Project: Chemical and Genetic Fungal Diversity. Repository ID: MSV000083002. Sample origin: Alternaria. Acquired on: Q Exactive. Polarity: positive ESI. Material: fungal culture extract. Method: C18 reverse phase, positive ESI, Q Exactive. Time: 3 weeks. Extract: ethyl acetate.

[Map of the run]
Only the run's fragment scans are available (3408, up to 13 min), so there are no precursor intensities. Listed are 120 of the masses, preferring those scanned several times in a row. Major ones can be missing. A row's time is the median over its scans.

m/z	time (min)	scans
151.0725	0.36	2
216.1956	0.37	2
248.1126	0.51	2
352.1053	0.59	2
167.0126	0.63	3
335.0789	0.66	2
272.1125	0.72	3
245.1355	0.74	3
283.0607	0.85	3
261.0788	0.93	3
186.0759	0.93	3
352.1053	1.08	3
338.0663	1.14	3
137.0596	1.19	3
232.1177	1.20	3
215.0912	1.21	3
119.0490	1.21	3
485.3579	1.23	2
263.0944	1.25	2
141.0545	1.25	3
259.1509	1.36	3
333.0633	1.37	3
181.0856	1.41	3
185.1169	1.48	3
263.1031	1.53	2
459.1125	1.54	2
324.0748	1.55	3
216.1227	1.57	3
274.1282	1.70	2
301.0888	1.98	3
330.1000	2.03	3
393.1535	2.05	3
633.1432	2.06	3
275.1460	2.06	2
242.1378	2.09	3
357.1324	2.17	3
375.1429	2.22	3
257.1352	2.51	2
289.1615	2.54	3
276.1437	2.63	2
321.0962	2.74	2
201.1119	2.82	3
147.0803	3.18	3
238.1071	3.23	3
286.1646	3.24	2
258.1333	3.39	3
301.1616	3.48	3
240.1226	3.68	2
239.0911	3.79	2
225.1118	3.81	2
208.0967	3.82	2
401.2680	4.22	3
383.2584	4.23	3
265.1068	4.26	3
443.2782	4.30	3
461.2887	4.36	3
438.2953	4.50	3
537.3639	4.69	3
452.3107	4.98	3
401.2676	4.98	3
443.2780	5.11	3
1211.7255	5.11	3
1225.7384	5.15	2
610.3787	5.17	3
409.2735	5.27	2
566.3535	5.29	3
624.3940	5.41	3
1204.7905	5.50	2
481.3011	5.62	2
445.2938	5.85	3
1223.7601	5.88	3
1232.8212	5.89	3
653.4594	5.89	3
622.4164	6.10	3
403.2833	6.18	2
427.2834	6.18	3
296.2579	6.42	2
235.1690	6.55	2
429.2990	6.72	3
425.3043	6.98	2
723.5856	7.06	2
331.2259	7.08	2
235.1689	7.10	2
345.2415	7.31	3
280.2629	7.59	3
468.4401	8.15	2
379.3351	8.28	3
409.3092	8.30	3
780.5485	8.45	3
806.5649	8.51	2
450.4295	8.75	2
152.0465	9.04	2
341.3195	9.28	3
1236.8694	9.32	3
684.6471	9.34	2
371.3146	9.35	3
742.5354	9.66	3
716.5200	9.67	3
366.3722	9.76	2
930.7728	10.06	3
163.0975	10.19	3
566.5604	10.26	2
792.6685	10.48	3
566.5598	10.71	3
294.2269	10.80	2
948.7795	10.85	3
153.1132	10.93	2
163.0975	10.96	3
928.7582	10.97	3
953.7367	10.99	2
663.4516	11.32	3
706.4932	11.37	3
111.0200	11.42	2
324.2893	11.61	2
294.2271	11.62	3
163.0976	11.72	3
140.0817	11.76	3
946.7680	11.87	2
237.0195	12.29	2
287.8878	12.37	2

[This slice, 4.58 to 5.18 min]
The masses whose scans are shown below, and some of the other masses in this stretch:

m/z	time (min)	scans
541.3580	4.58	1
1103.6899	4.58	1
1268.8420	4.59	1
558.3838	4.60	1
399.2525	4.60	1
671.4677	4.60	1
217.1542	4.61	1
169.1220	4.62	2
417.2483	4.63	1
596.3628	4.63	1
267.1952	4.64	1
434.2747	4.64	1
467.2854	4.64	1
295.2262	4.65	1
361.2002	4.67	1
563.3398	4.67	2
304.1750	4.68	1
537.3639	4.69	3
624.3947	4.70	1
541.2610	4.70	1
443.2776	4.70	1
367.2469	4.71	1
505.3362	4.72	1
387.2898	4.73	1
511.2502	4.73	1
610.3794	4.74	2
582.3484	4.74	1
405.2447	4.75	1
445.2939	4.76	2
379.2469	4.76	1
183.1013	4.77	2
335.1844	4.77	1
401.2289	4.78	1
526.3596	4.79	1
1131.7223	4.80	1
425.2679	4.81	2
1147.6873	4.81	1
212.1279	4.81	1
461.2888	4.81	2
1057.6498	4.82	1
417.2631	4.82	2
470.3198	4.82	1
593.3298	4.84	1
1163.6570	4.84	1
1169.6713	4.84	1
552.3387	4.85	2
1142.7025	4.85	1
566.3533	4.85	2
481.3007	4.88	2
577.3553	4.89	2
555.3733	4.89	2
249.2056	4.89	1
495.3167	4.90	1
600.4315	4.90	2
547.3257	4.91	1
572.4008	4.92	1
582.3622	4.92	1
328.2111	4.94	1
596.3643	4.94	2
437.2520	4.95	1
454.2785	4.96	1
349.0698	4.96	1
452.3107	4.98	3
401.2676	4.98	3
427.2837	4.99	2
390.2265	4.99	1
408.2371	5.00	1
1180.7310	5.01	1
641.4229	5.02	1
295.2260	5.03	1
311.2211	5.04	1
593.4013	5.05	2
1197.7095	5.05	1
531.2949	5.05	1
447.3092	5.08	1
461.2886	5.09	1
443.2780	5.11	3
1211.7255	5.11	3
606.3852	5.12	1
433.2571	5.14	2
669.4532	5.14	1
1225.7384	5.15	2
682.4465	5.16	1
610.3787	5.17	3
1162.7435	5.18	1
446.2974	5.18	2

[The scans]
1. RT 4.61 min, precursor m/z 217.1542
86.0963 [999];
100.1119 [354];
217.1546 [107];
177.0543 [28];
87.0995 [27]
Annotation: Ion C10H21N2O3+, likely [M+H]+ of C10H20N2O3; structure open. Confidence 0.88.
Peak assignments:
- m/z 217.1546 C10H21N2O3+ precursor
- m/z 100.1119 C6H14N+
- m/z 86.0963 C5H12N+

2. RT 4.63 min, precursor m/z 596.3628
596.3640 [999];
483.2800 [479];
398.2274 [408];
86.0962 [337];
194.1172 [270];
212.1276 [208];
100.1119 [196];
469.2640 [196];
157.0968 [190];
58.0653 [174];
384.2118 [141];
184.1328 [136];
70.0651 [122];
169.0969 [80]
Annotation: [M+H]+ of C29H49N5O8; probably Destruxin F, CCC(C)C1NC(=O)C2CCCN2C(=O)C(CC(C)O)OC(=O)CCNC(=O)C(C)N(C)C(=O)C(C(C)C)N(C)C1=O or a near isomer. Confidence 0.78.
Peak assignments:
- m/z 596.3640 C29H50N5O8+ precursor
- m/z 483.2800 C23H39N4O7+
- m/z 469.2640 C22H37N4O7+
- m/z 398.2274 C19H32N3O6+
- m/z 384.2118 C18H30N3O6+
- m/z 212.1276 C11H18NO3+
- m/z 194.1172 C11H16NO2+
- m/z 184.1328 C10H18NO2+
- m/z 169.0969 C8H13N2O2+
- m/z 157.0968 C7H13N2O2+
- m/z 100.1119 C6H14N+
- m/z 86.0962 C5H12N+
- m/z 70.0651 C4H8N+
- m/z 58.0653 C3H8N+

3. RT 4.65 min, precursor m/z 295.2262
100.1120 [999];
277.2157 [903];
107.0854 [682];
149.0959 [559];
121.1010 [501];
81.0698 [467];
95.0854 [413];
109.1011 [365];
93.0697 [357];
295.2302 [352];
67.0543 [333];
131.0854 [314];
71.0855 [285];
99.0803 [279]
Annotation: Ion formula C18H31O3+; adduct and structure open. Confidence 1.00.
Peak assignments:
- m/z 277.2157 C18H29O2+
- m/z 149.0959 C10H13O+
- m/z 131.0854 C10H11+
- m/z 121.1010 C9H13+
- m/z 109.1011 C8H13+
- m/z 107.0854 C8H11+
- m/z 99.0803 C6H11O+
- m/z 95.0854 C7H11+
- m/z 93.0697 C7H9+
- m/z 81.0698 C6H9+
- m/z 71.0855 C5H11+
- m/z 67.0543 C5H7+

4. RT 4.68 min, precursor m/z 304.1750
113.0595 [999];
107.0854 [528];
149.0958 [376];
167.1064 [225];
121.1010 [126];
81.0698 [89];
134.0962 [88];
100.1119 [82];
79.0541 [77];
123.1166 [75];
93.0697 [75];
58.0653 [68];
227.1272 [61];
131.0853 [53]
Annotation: Tentative composition C14H26NO6+. Confidence 0.86.
Peak assignments:
- m/z 227.1272 C12H19O4+
- m/z 167.1064 C10H15O2+
- m/z 149.0958 C10H13O+
- m/z 134.0962 C9H12N+
- m/z 131.0853 C10H11+
- m/z 123.1166 C9H15+
- m/z 121.1010 C9H13+
- m/z 113.0595 C6H9O2+
- m/z 107.0854 C8H11+
- m/z 100.1119 C6H14N+
- m/z 93.0697 C7H9+
- m/z 81.0698 C6H9+
- m/z 79.0541 C6H7+
- m/z 58.0653 C3H8N+

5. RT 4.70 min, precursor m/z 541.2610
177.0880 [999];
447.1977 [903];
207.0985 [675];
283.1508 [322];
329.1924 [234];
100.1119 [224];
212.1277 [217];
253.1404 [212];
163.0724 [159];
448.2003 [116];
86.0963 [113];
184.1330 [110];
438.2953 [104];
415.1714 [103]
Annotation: Fragments with one fitting formula: 100.1119 C6H14N+, 86.0963 C5H12N+. No formula scored well. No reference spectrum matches.

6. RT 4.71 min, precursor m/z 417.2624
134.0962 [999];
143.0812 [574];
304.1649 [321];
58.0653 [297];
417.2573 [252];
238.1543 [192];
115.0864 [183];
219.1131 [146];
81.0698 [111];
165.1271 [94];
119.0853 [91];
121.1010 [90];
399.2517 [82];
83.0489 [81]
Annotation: Ion formula C25H37O5+; adduct and structure open. This scan alone may not settle the call. Much of the strong signal is not assigned to this ion.

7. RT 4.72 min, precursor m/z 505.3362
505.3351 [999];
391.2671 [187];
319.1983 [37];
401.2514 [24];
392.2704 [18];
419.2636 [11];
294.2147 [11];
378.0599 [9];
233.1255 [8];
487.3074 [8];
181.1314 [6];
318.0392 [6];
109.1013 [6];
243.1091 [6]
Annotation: Tentative composition C25H46N4NaO5+. Confidence 0.56.
Peak assignments:
- m/z 505.3351 C25H46N4NaO5+ precursor
- m/z 401.2514 C20H34N4NaO3+
- m/z 391.2671 C19H36N4NaO3+
- m/z 319.1983 C16H28N2NaO3+
- m/z 294.2147 C14H29N3NaO2+
- m/z 233.1255 C11H18N2NaO2+

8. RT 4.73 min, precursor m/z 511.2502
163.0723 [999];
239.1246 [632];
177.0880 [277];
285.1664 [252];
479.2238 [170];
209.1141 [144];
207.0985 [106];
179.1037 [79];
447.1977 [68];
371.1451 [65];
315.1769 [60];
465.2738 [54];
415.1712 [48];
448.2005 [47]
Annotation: Neutral losses: CH4O to 479.2238. No formula scored well. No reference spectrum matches.

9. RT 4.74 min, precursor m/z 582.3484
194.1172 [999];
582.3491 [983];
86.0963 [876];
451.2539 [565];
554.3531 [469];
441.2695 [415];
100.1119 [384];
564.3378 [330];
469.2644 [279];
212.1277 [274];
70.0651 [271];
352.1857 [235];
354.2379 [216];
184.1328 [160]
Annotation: Ion C28H48N5O8+, likely [M+H]+ of C28H47N5O8; structure open. Confidence 0.99.
Peak assignments:
- m/z 582.3491 C28H48N5O8+ precursor
- m/z 564.3378 C28H46N5O7+
- m/z 554.3531 C27H48N5O7+
- m/z 469.2644 C22H37N4O7+
- m/z 451.2539 C22H35N4O6+
- m/z 441.2695 C21H37N4O6+
- m/z 354.2379 C18H32N3O4+
- m/z 352.1857 C17H26N3O5+
- m/z 212.1277 C11H18NO3+
- m/z 194.1172 C11H16NO2+
- m/z 184.1328 C10H18NO2+
- m/z 100.1119 C6H14N+
- m/z 86.0963 C5H12N+
- m/z 70.0651 C4H8N+

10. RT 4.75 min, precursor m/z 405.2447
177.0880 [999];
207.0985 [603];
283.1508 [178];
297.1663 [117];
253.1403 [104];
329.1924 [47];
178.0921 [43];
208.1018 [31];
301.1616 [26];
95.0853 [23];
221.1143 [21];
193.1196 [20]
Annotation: Likely CCOCN(COC)c1nc(N(COC)COC)nc(N(COC)COC)n1 (C16H32N6O6, [M+H]+). Confidence 0.72.
Peak assignments:
- m/z 329.1924 C13H25N6O4+
- m/z 207.0985 C8H11N6O+
- m/z 177.0880 C7H9N6+
Possible structures for C16H32N6O6 [M+H]+ (probability):
- CCOCN(COC)c1nc(N(COC)COC)nc(N(COC)COC)n1: 0.72
- none of these: 0.28

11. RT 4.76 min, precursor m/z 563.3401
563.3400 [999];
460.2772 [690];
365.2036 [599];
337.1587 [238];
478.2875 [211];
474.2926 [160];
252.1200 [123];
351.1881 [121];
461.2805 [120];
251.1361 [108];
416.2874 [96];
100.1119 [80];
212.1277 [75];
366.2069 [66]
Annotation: Ion C27H48N4NaO7+, likely [M+Na]+ of C27H48N4O7; structure open. Confidence 0.80.
Peak assignments:
- m/z 563.3400 C27H48N4NaO7+ precursor
- m/z 478.2875 C23H41N3NaO6+
- m/z 474.2926 C24H41N3NaO5+
- m/z 460.2772 C23H39N3NaO5+
- m/z 416.2874 C22H39N3NaO3+
- m/z 252.1200 C11H19NNaO4+
- m/z 251.1361 C11H20N2NaO3+
- m/z 212.1277 C11H18NO3+
- m/z 100.1119 C6H14N+

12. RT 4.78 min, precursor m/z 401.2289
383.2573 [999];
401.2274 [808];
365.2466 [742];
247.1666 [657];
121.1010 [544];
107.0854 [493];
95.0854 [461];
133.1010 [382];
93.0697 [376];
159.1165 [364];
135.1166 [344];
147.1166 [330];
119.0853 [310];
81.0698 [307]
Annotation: Ion C22H34NaO5+, likely [M+Na]+ of C22H34O5; structure open. Confidence 0.92.
Peak assignments:
- m/z 401.2274 C22H34NaO5+ precursor
- m/z 247.1666 C14H24NaO2+
- m/z 159.1165 C12H15+
- m/z 147.1166 C11H15+
- m/z 135.1166 C10H15+
- m/z 133.1010 C10H13+
- m/z 121.1010 C9H13+
- m/z 119.0853 C9H11+
- m/z 107.0854 C8H11+
- m/z 95.0854 C7H11+
- m/z 93.0697 C7H9+
- m/z 81.0698 C6H9+

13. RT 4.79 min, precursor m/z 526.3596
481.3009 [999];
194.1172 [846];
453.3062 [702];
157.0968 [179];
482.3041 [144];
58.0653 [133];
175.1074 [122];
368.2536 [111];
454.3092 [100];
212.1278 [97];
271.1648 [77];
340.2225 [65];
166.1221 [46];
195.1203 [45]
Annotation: Neutral losses: C2H7N to 481.3009. Fragments with one fitting formula: 157.0968 C7H13N2O2+, 58.0653 C3H8N+. No formula scored well. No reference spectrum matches.

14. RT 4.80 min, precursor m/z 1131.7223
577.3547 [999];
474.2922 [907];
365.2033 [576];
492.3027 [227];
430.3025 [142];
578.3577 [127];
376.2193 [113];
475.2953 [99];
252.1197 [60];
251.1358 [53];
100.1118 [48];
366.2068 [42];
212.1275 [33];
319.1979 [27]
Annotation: Ion formula C56H100N8NaO14+; adduct and structure open. Confidence 0.94.
Peak assignments:
- m/z 100.1118 C6H14N+

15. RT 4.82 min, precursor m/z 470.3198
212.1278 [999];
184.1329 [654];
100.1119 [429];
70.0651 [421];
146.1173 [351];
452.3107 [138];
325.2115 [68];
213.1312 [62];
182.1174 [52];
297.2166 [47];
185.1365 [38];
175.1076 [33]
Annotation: Ion C24H44N3O6+, likely [M+H]+ of C24H43N3O6; structure open. Confidence 0.81.
Peak assignments:
- m/z 452.3107 C24H42N3O5+
- m/z 325.2115 C17H29N2O4+
- m/z 297.2166 C16H29N2O3+
- m/z 212.1278 C11H18NO3+
- m/z 184.1329 C10H18NO2+
- m/z 182.1174 C10H16NO2+
- m/z 146.1173 C7H16NO2+
- m/z 100.1119 C6H14N+
- m/z 70.0651 C4H8N+

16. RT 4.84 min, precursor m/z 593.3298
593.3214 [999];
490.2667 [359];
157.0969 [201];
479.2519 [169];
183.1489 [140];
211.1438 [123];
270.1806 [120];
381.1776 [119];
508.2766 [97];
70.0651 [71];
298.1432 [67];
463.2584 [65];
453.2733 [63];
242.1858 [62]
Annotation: Fragments with one fitting formula: 157.0969 C7H13N2O2+, 70.0651 C4H8N+. Possible markers: 70.0651 (proline immonium). No formula scored well. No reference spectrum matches.

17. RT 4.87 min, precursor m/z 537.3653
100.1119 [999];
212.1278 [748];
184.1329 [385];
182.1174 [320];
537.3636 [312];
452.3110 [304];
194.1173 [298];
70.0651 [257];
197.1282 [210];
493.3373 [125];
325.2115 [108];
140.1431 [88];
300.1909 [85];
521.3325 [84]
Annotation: Ion C28H49N4O6+, likely [M+H]+ of C28H48N4O6; structure open. Confidence 0.89.
Peak assignments:
- m/z 537.3636 C28H49N4O6+ precursor
- m/z 521.3325 C27H45N4O6+
- m/z 493.3373 C26H45N4O5+
- m/z 452.3110 C24H42N3O5+
- m/z 325.2115 C17H29N2O4+
- m/z 300.1909 C14H26N3O4+
- m/z 212.1278 C11H18NO3+
- m/z 197.1282 C10H17N2O2+
- m/z 194.1173 C11H16NO2+
- m/z 184.1329 C10H18NO2+
- m/z 182.1174 C10H16NO2+
- m/z 140.1431 C9H18N+
- m/z 100.1119 C6H14N+
- m/z 70.0651 C4H8N+

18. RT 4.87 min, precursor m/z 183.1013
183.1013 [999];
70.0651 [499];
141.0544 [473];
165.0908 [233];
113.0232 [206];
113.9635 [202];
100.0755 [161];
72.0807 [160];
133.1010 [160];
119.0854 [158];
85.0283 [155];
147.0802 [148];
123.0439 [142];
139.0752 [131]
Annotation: Neutral losses: H2O to 165.0908, 2 H2O to 147.0802, C3H6 to 141.0544, CH2O2 + H2O to 119.0854. Fragments with one fitting formula: 141.0544 C7H9O3+, 139.0752 C8H11O2+, 133.1010 C10H13+, 123.0439 C7H7O2+, 119.0854 C9H11+, 113.0232 C5H5O3+, 85.0283 C4H5O2+, 72.0807 C4H10N+. No formula scored well. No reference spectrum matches.

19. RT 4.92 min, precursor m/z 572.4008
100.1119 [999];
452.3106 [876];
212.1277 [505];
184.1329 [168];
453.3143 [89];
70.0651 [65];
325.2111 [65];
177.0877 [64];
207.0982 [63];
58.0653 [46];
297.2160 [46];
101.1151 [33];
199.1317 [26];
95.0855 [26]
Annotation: Tentative composition C28H54N5O7+. Confidence 0.63.
Peak assignments:
- m/z 452.3106 C24H42N3O5+
- m/z 325.2111 C17H29N2O4+
- m/z 297.2160 C16H29N2O3+
- m/z 212.1277 C11H18NO3+
- m/z 207.0982 C7H15N2O5+
- m/z 184.1329 C10H18NO2+
- m/z 177.0877 C6H13N2O4+
- m/z 100.1119 C6H14N+
- m/z 70.0651 C4H8N+
- m/z 58.0653 C3H8N+
Possible structures for C28H50N4O7 [M+NH4]+ (probability):
- Epoxomicin, CCC(C)C(NC(=O)C(C(C)CC)N(C)C(C)=O)C(=O)NC(C(=O)NC(CC(C)C)C(=O)C1(C)CO1)C(C)O: 0.38
- none of these: 0.62

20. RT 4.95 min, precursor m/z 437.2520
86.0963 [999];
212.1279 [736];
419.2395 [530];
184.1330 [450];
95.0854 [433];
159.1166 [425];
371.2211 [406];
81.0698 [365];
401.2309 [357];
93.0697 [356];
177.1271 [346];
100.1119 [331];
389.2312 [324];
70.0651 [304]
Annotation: Neutral losses: 2 H2O to 401.2309. Fragments with one fitting formula: 159.1166 C12H15+, 100.1119 C6H14N+, 95.0854 C7H11+, 93.0697 C7H9+, 86.0963 C5H12N+, 81.0698 C6H9+, 70.0651 C4H8N+. Possible markers: 86.0963 (leucine or isoleucine immonium), 70.0651 (proline immonium). No formula scored well. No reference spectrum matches.

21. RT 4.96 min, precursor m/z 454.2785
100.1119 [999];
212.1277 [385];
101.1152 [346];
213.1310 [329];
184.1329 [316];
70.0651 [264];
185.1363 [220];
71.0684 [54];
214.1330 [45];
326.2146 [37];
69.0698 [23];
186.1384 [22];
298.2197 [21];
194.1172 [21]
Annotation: Ion formula C24H40NO7+; adduct and structure open. This scan alone may not settle the call. Confidence 0.94.
Peak assignments:
- m/z 212.1277 C11H18NO3+
- m/z 184.1329 C10H18NO2+

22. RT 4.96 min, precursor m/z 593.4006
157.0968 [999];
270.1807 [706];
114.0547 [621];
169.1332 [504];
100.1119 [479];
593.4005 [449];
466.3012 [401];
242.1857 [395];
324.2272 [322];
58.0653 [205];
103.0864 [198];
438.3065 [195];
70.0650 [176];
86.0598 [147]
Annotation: Ion C30H53N6O6+, likely [M+H]+ of C30H52N6O6; structure open. Confidence 0.99.
Peak assignments:
- m/z 593.4005 C30H53N6O6+ precursor
- m/z 466.3012 C23H40N5O5+
- m/z 438.3065 C22H40N5O4+
- m/z 324.2272 C17H30N3O3+
- m/z 270.1807 C13H24N3O3+
- m/z 242.1857 C12H24N3O2+
- m/z 169.1332 C9H17N2O+
- m/z 157.0968 C7H13N2O2+
- m/z 114.0547 C5H8NO2+
- m/z 103.0864 C4H11N2O+
- m/z 100.1119 C6H14N+
- m/z 86.0598 C4H8NO+
- m/z 70.0650 C4H8N+
- m/z 58.0653 C3H8N+

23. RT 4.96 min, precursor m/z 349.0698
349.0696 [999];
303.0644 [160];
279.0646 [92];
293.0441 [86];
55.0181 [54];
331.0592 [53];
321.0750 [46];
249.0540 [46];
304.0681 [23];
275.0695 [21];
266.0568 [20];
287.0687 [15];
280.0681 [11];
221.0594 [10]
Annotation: Ion C20H13O6+, likely [M+H]+ of C20H12O6; structure open. Confidence 0.98.
Peak assignments:
- m/z 349.0696 C20H13O6+ precursor
- m/z 331.0592 C20H11O5+
- m/z 321.0750 C19H13O5+
- m/z 303.0644 C19H11O4+
- m/z 293.0441 C17H9O5+
- m/z 279.0646 C17H11O4+
- m/z 275.0695 C18H11O3+
- m/z 266.0568 C16H10O4+•
- m/z 249.0540 C16H9O3+
- m/z 221.0594 C15H9O2+
- m/z 55.0181 C3H3O+
Possible structures for C20H12O6 [M+H]+ (probability):
- Hortein, O=C1CCC(=O)c2c1c(O)c(O)c1c2-c2ccc(O)c3c(O)ccc-1c23: 0.20
- none of these: 0.80

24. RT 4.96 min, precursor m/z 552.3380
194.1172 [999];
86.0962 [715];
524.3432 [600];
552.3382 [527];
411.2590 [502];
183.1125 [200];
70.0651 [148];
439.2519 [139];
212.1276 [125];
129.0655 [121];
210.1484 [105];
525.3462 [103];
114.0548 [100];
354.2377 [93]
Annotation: Ion C27H46N5O7+, likely [M+H]+ of C27H45N5O7; structure open. Confidence 1.00. Likely class: Peptidomimetics.
Peak assignments:
- m/z 552.3382 C27H46N5O7+ precursor
- m/z 524.3432 C26H46N5O6+
- m/z 411.2590 C20H35N4O5+
- m/z 354.2377 C18H32N3O4+
- m/z 212.1276 C11H18NO3+
- m/z 210.1484 C12H20NO2+
- m/z 194.1172 C11H16NO2+
- m/z 183.1125 C9H15N2O2+
- m/z 129.0655 C5H9N2O2+
- m/z 114.0548 C5H8NO2+
- m/z 86.0962 C5H12N+
- m/z 70.0651 C4H8N+

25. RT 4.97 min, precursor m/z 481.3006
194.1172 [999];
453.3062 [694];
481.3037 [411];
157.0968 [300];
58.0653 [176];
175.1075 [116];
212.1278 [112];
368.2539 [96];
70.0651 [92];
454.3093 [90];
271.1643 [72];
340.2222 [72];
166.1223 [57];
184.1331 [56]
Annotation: Ion C24H41N4O6+, likely [M+H]+ of C24H40N4O6; structure open. Confidence 0.99.
Peak assignments:
- m/z 481.3037 C24H41N4O6+ precursor
- m/z 453.3062 C23H41N4O5+
- m/z 368.2539 C19H34N3O4+
- m/z 340.2222 C17H30N3O4+
- m/z 271.1643 C13H23N2O4+
- m/z 212.1278 C11H18NO3+
- m/z 194.1172 C11H16NO2+
- m/z 184.1331 C10H18NO2+
- m/z 175.1075 C7H15N2O3+
- m/z 166.1223 C10H16NO+
- m/z 157.0968 C7H13N2O2+
- m/z 70.0651 C4H8N+
- m/z 58.0653 C3H8N+

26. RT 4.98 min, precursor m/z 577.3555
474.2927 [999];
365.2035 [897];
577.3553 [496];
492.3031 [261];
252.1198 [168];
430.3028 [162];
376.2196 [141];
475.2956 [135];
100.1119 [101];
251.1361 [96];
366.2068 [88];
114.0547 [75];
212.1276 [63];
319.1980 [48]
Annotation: Ion C28H50N4NaO7+, likely [M+Na]+ of C28H50N4O7; structure open. Confidence 0.94.
Peak assignments:
- m/z 577.3553 C28H50N4NaO7+ precursor
- m/z 492.3031 C24H43N3NaO6+
- m/z 474.2927 C24H41N3NaO5+
- m/z 430.3028 C23H41N3NaO3+
- m/z 376.2196 C18H31N3NaO4+
- m/z 252.1198 C11H19NNaO4+
- m/z 251.1361 C11H20N2NaO3+
- m/z 212.1276 C11H18NO3+
- m/z 114.0547 C5H8NO2+
- m/z 100.1119 C6H14N+

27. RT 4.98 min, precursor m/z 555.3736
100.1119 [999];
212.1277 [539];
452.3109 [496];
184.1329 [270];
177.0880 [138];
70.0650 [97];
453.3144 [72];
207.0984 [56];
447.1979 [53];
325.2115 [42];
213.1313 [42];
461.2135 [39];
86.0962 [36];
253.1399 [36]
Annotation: Elutes with scan 26, and together they fit one molecule, C28H50N4O7, as [M+Na]+ there and [M+H]+ here. So this ion is probably C28H51N4O7+.
Peak assignments:
- m/z 452.3109 C24H42N3O5+
- m/z 325.2115 C17H29N2O4+
- m/z 212.1277 C11H18NO3+
- m/z 184.1329 C10H18NO2+
- m/z 100.1119 C6H14N+
- m/z 70.0650 C4H8N+

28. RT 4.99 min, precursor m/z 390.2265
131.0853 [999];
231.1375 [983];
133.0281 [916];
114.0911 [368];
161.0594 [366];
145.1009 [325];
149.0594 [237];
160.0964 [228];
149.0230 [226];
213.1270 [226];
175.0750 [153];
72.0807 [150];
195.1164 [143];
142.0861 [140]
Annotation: Ion formula C22H32NO5+; adduct and structure open. Confidence 1.00.
Peak assignments:
- m/z 231.1375 C15H19O2+
- m/z 213.1270 C15H17O+
- m/z 195.1164 C15H15+
- m/z 175.0750 C11H11O2+
- m/z 161.0594 C10H9O2+
- m/z 160.0964 C7H14NO3+
- m/z 149.0594 C9H9O2+
- m/z 149.0230 C8H5O3+
- m/z 145.1009 C11H13+
- m/z 142.0861 C7H12NO2+
- m/z 133.0281 C8H5O2+
- m/z 131.0853 C10H11+
- m/z 114.0911 C6H12NO+
- m/z 72.0807 C4H10N+

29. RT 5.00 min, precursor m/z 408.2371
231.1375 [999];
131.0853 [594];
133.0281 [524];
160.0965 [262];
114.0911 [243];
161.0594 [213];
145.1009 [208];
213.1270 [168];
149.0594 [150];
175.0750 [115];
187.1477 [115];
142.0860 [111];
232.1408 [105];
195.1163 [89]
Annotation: Ion C22H34NO6+, likely [M+H]+ of C22H33NO6; structure open. Confidence 0.99. Likely class: Naphthofurans.
Peak assignments:
- m/z 231.1375 C15H19O2+
- m/z 213.1270 C15H17O+
- m/z 195.1163 C15H15+
- m/z 187.1477 C14H19+
- m/z 175.0750 C11H11O2+
- m/z 161.0594 C10H9O2+
- m/z 160.0965 C7H14NO3+
- m/z 149.0594 C9H9O2+
- m/z 145.1009 C11H13+
- m/z 142.0860 C7H12NO2+
- m/z 133.0281 C8H5O2+
- m/z 131.0853 C10H11+
- m/z 114.0911 C6H12NO+
Possible structures for C22H33NO6 [M+H]+ (probability):
- Berkedrimane B, CC(=O)NC(C(=O)OC1CCC(C)(C)C2CC=C3C(=O)OCC3(O)C12C)C(C)C: 0.47
- Minioluteumide D, CC(=O)NC(C(=O)OC1CCC(C)(C)C2CC(O)C3=C(COC3=O)C12C)C(C)C: 0.08
- none of these: 0.45

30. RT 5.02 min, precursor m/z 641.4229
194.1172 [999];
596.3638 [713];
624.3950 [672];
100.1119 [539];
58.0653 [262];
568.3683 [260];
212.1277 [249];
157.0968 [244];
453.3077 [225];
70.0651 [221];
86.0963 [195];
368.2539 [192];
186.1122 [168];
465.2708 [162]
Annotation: Ion C31H57N6O8+, likely [M+NH4]+ of C31H53N5O8; structure open. Confidence 0.98. Likely class: Peptidomimetics.
Peak assignments:
- m/z 624.3950 C31H54N5O8+
- m/z 596.3638 C29H50N5O8+
- m/z 568.3683 C28H50N5O7+
- m/z 465.2708 C23H37N4O6+
- m/z 368.2539 C19H34N3O4+
- m/z 212.1277 C11H18NO3+
- m/z 194.1172 C11H16NO2+
- m/z 186.1122 C9H16NO3+
- m/z 157.0968 C7H13N2O2+
- m/z 100.1119 C6H14N+
- m/z 86.0963 C5H12N+
- m/z 70.0651 C4H8N+
- m/z 58.0653 C3H8N+

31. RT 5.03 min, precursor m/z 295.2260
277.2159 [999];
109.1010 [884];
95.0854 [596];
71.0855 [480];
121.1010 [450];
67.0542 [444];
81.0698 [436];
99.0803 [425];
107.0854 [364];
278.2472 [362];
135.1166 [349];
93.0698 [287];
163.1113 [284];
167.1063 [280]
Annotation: Tentative: FA 18:3;O (C18H30O3, [M+H]+). The places of the oxygens and of any double bond are not determined.
Peak assignments:
- m/z 277.2159 C18H29O2+
- m/z 163.1113 C11H15O+
- m/z 135.1166 C10H15+
- m/z 121.1010 C9H13+
- m/z 109.1010 C8H13+
- m/z 107.0854 C8H11+
- m/z 99.0803 C6H11O+
- m/z 95.0854 C7H11+
- m/z 93.0698 C7H9+
- m/z 81.0698 C6H9+
- m/z 71.0855 C5H11+
- m/z 67.0542 C5H7+

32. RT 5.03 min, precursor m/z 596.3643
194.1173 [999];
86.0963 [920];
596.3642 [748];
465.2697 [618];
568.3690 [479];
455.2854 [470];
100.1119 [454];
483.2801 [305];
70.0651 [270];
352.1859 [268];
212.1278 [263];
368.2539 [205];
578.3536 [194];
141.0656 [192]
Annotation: Ion formula C29H50N5O8+; adduct and structure open. Confidence 0.99.
Peak assignments:
- m/z 596.3642 C29H50N5O8+ precursor
- m/z 578.3536 C29H48N5O7+
- m/z 568.3690 C28H50N5O7+
- m/z 483.2801 C23H39N4O7+
- m/z 465.2697 C23H37N4O6+
- m/z 455.2854 C22H39N4O6+
- m/z 368.2539 C19H34N3O4+
- m/z 352.1859 C17H26N3O5+
- m/z 212.1278 C11H18NO3+
- m/z 194.1173 C11H16NO2+
- m/z 141.0656 C6H9N2O2+
- m/z 100.1119 C6H14N+
- m/z 86.0963 C5H12N+
- m/z 70.0651 C4H8N+

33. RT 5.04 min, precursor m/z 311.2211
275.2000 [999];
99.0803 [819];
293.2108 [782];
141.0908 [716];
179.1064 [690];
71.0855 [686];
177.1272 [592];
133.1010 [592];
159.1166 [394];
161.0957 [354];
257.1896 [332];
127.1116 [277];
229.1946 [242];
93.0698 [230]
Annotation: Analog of FA 18:2;O; mass difference +13.9793, +O -H2. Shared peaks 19, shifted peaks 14. Ion C18H31O4+, neutral C18H30O4. The link is tentative.
Peak assignments:
- m/z 293.2108 C18H29O3+
- m/z 275.2000 C18H27O2+
- m/z 257.1896 C18H25O+
- m/z 179.1064 C11H15O2+
- m/z 177.1272 C12H17O+
- m/z 161.0957 C11H13O+
- m/z 141.0908 C8H13O2+
- m/z 133.1010 C10H13+
- m/z 127.1116 C8H15O+
- m/z 99.0803 C6H11O+
- m/z 93.0698 C7H9+
- m/z 71.0855 C5H11+

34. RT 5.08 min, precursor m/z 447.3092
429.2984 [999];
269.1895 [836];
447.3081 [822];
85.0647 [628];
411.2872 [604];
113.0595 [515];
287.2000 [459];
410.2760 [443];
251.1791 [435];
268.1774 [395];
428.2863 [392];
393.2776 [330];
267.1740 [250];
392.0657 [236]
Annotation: Tentative composition C27H43O5+. Confidence 0.77.
Peak assignments:
- m/z 447.3081 C27H43O5+ precursor
- m/z 429.2984 C27H41O4+
- m/z 411.2872 C27H39O3+
- m/z 393.2776 C27H37O2+
- m/z 287.2000 C19H27O2+
- m/z 269.1895 C19H25O+
- m/z 113.0595 C6H9O2+
- m/z 85.0647 C5H9O+

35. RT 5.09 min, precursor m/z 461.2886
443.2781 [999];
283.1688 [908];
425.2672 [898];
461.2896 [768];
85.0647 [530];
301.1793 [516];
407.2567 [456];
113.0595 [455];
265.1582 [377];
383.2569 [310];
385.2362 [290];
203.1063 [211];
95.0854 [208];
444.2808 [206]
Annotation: Ion formula C27H41O6+; adduct and structure open. Confidence 1.00.
Peak assignments:
- m/z 461.2896 C27H41O6+ precursor
- m/z 443.2781 C27H39O5+
- m/z 425.2672 C27H37O4+
- m/z 407.2567 C27H35O3+
- m/z 385.2362 C24H33O4+
- m/z 383.2569 C25H35O3+
- m/z 301.1793 C19H25O3+
- m/z 283.1688 C19H23O2+
- m/z 203.1063 C13H15O2+
- m/z 113.0595 C6H9O2+
- m/z 95.0854 C7H11+
- m/z 85.0647 C5H9O+

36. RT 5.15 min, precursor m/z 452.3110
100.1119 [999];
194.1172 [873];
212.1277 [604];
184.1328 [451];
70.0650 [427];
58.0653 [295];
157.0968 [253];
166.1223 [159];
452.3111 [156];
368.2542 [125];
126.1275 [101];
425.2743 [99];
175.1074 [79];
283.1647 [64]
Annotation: Ion C24H42N3O5+, likely [M+H]+ of C24H41N3O5; structure open. Confidence 0.92.
Peak assignments:
- m/z 452.3111 C24H42N3O5+ precursor
- m/z 368.2542 C19H34N3O4+
- m/z 283.1647 C14H23N2O4+
- m/z 212.1277 C11H18NO3+
- m/z 194.1172 C11H16NO2+
- m/z 184.1328 C10H18NO2+
- m/z 175.1074 C7H15N2O3+
- m/z 166.1223 C10H16NO+
- m/z 157.0968 C7H13N2O2+
- m/z 126.1275 C8H16N+
- m/z 100.1119 C6H14N+
- m/z 70.0650 C4H8N+
- m/z 58.0653 C3H8N+

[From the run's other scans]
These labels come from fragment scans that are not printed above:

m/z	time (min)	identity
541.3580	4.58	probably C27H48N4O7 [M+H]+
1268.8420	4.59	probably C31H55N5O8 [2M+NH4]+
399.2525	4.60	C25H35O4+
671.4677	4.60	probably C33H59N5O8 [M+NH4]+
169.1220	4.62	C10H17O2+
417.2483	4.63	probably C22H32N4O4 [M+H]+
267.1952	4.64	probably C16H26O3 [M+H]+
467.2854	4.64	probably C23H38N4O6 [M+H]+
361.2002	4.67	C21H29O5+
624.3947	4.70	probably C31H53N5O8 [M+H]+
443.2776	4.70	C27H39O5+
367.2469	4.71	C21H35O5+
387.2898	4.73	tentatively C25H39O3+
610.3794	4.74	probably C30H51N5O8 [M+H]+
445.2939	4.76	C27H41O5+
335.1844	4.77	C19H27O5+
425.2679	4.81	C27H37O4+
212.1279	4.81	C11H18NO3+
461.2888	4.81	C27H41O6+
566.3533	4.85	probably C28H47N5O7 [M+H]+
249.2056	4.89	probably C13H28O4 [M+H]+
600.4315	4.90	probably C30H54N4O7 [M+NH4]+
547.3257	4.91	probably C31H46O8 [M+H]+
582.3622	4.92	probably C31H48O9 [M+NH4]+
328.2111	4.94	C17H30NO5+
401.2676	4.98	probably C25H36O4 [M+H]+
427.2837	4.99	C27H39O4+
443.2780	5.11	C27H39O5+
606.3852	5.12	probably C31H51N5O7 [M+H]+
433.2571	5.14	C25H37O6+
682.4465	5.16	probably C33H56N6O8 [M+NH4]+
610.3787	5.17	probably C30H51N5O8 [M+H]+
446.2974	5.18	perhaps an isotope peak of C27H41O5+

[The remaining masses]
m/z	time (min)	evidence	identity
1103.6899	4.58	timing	probably [2M+Na]+ of the molecule that gives 541.3580 (C27H48N4O7)
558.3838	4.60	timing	probably [M+NH4]+ of the molecule that gives 563.3398 (C27H48N4O7)
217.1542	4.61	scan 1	probably C10H20N2O3 [M+H]+
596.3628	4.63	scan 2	likely Destruxin F or an isomer, C29H49N5O8 [M+H]+
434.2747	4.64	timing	probably [M+NH4]+ of the molecule that gives 417.2483 (C22H32N4O4)
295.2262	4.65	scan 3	C18H31O3+
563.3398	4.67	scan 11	probably C27H48N4O7 [M+Na]+
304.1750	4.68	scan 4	tentatively C14H26NO6+
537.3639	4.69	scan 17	probably C28H48N4O6 [M+H]+
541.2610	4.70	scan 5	not assigned
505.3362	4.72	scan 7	tentatively C25H46N4NaO5+
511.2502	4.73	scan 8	not assigned
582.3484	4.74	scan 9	probably C28H47N5O8 [M+H]+
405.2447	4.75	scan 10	likely CCOCN(COC)c1nc(N(COC)COC)nc(N(COC)COC)n1, C16H32N6O6 [M+H]+, usually a lab contaminant
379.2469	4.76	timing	probably [M+H]+ of the molecule that gives 401.2289 (C22H34O5)
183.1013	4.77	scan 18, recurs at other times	not assigned (perhaps background, or a peak's tail)
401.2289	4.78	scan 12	probably C22H34O5 [M+Na]+
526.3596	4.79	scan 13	not assigned
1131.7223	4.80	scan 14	C56H100N8NaO14+
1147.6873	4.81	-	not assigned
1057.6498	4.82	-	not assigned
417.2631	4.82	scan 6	probably C25H37O5+ (the spectrum may be mixed)
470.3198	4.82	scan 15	probably C24H43N3O6 [M+H]+
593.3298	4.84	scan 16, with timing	probably [M+K]+ of the molecule that gives 555.3733 (C28H50N4O7)
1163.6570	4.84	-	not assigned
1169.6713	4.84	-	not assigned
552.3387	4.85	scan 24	probably C27H45N5O7 [M+H]+
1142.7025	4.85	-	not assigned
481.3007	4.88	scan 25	probably C24H40N4O6 [M+H]+
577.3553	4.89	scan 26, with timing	probably [M+Na]+ of the molecule that gives 555.3733 (C28H50N4O7)
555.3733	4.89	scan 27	probably C28H50N4O7 [M+H]+
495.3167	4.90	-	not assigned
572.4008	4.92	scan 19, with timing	probably [M+NH4]+ of the molecule that gives 555.3733 (C28H50N4O7)
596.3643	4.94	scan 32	C29H50N5O8+
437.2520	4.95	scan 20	not assigned
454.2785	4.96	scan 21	probably C24H40NO7+
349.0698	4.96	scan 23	probably C20H12O6 [M+H]+
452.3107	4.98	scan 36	probably C24H41N3O5 [M+H]+
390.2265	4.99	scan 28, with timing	probably [M+H-H2O]+ of the molecule that gives 408.2371 (C22H33NO6)
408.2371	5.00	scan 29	probably C22H33NO6 [M+H]+
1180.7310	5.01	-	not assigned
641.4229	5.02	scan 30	probably C31H53N5O8 [M+NH4]+
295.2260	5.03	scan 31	tentatively FA 18:3;O or an isomer, C18H30O3 [M+H]+
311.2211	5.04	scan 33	C18H31O4+
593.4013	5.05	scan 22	probably C30H52N6O6 [M+H]+
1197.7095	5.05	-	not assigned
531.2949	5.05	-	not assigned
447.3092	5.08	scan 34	tentatively C27H43O5+
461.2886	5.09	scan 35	C27H41O6+
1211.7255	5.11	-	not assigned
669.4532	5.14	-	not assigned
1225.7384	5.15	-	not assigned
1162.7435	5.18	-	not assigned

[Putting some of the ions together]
- At 4.58 min, 2 masses probably come from one molecule, C27H48N4O7: 541.3580 [M+H]+ and 1103.6899 [2M+Na]+.
- At 4.63 min, 2 masses probably come from one molecule, C22H32N4O4: 417.2483 [M+H]+ and 434.2747 [M+NH4]+.
- At 4.67 min, 2 masses probably come from one molecule, C27H48N4O7: 563.3398 [M+Na]+ and 558.3838 [M+NH4]+.
- At 4.78 min, 2 masses probably come from one molecule, C22H34O5: 401.2289 [M+Na]+ and 379.2469 [M+H]+.
- At 4.89 min, 4 masses probably come from one molecule, C28H50N4O7: 555.3733 [M+H]+, 577.3553 [M+Na]+, 572.4008 [M+NH4]+ and 593.3298 [M+K]+.
- At 5.00 min, 2 masses probably come from one molecule, C22H33NO6: 408.2371 [M+H]+ and 390.2265 [M+H-H2O]+.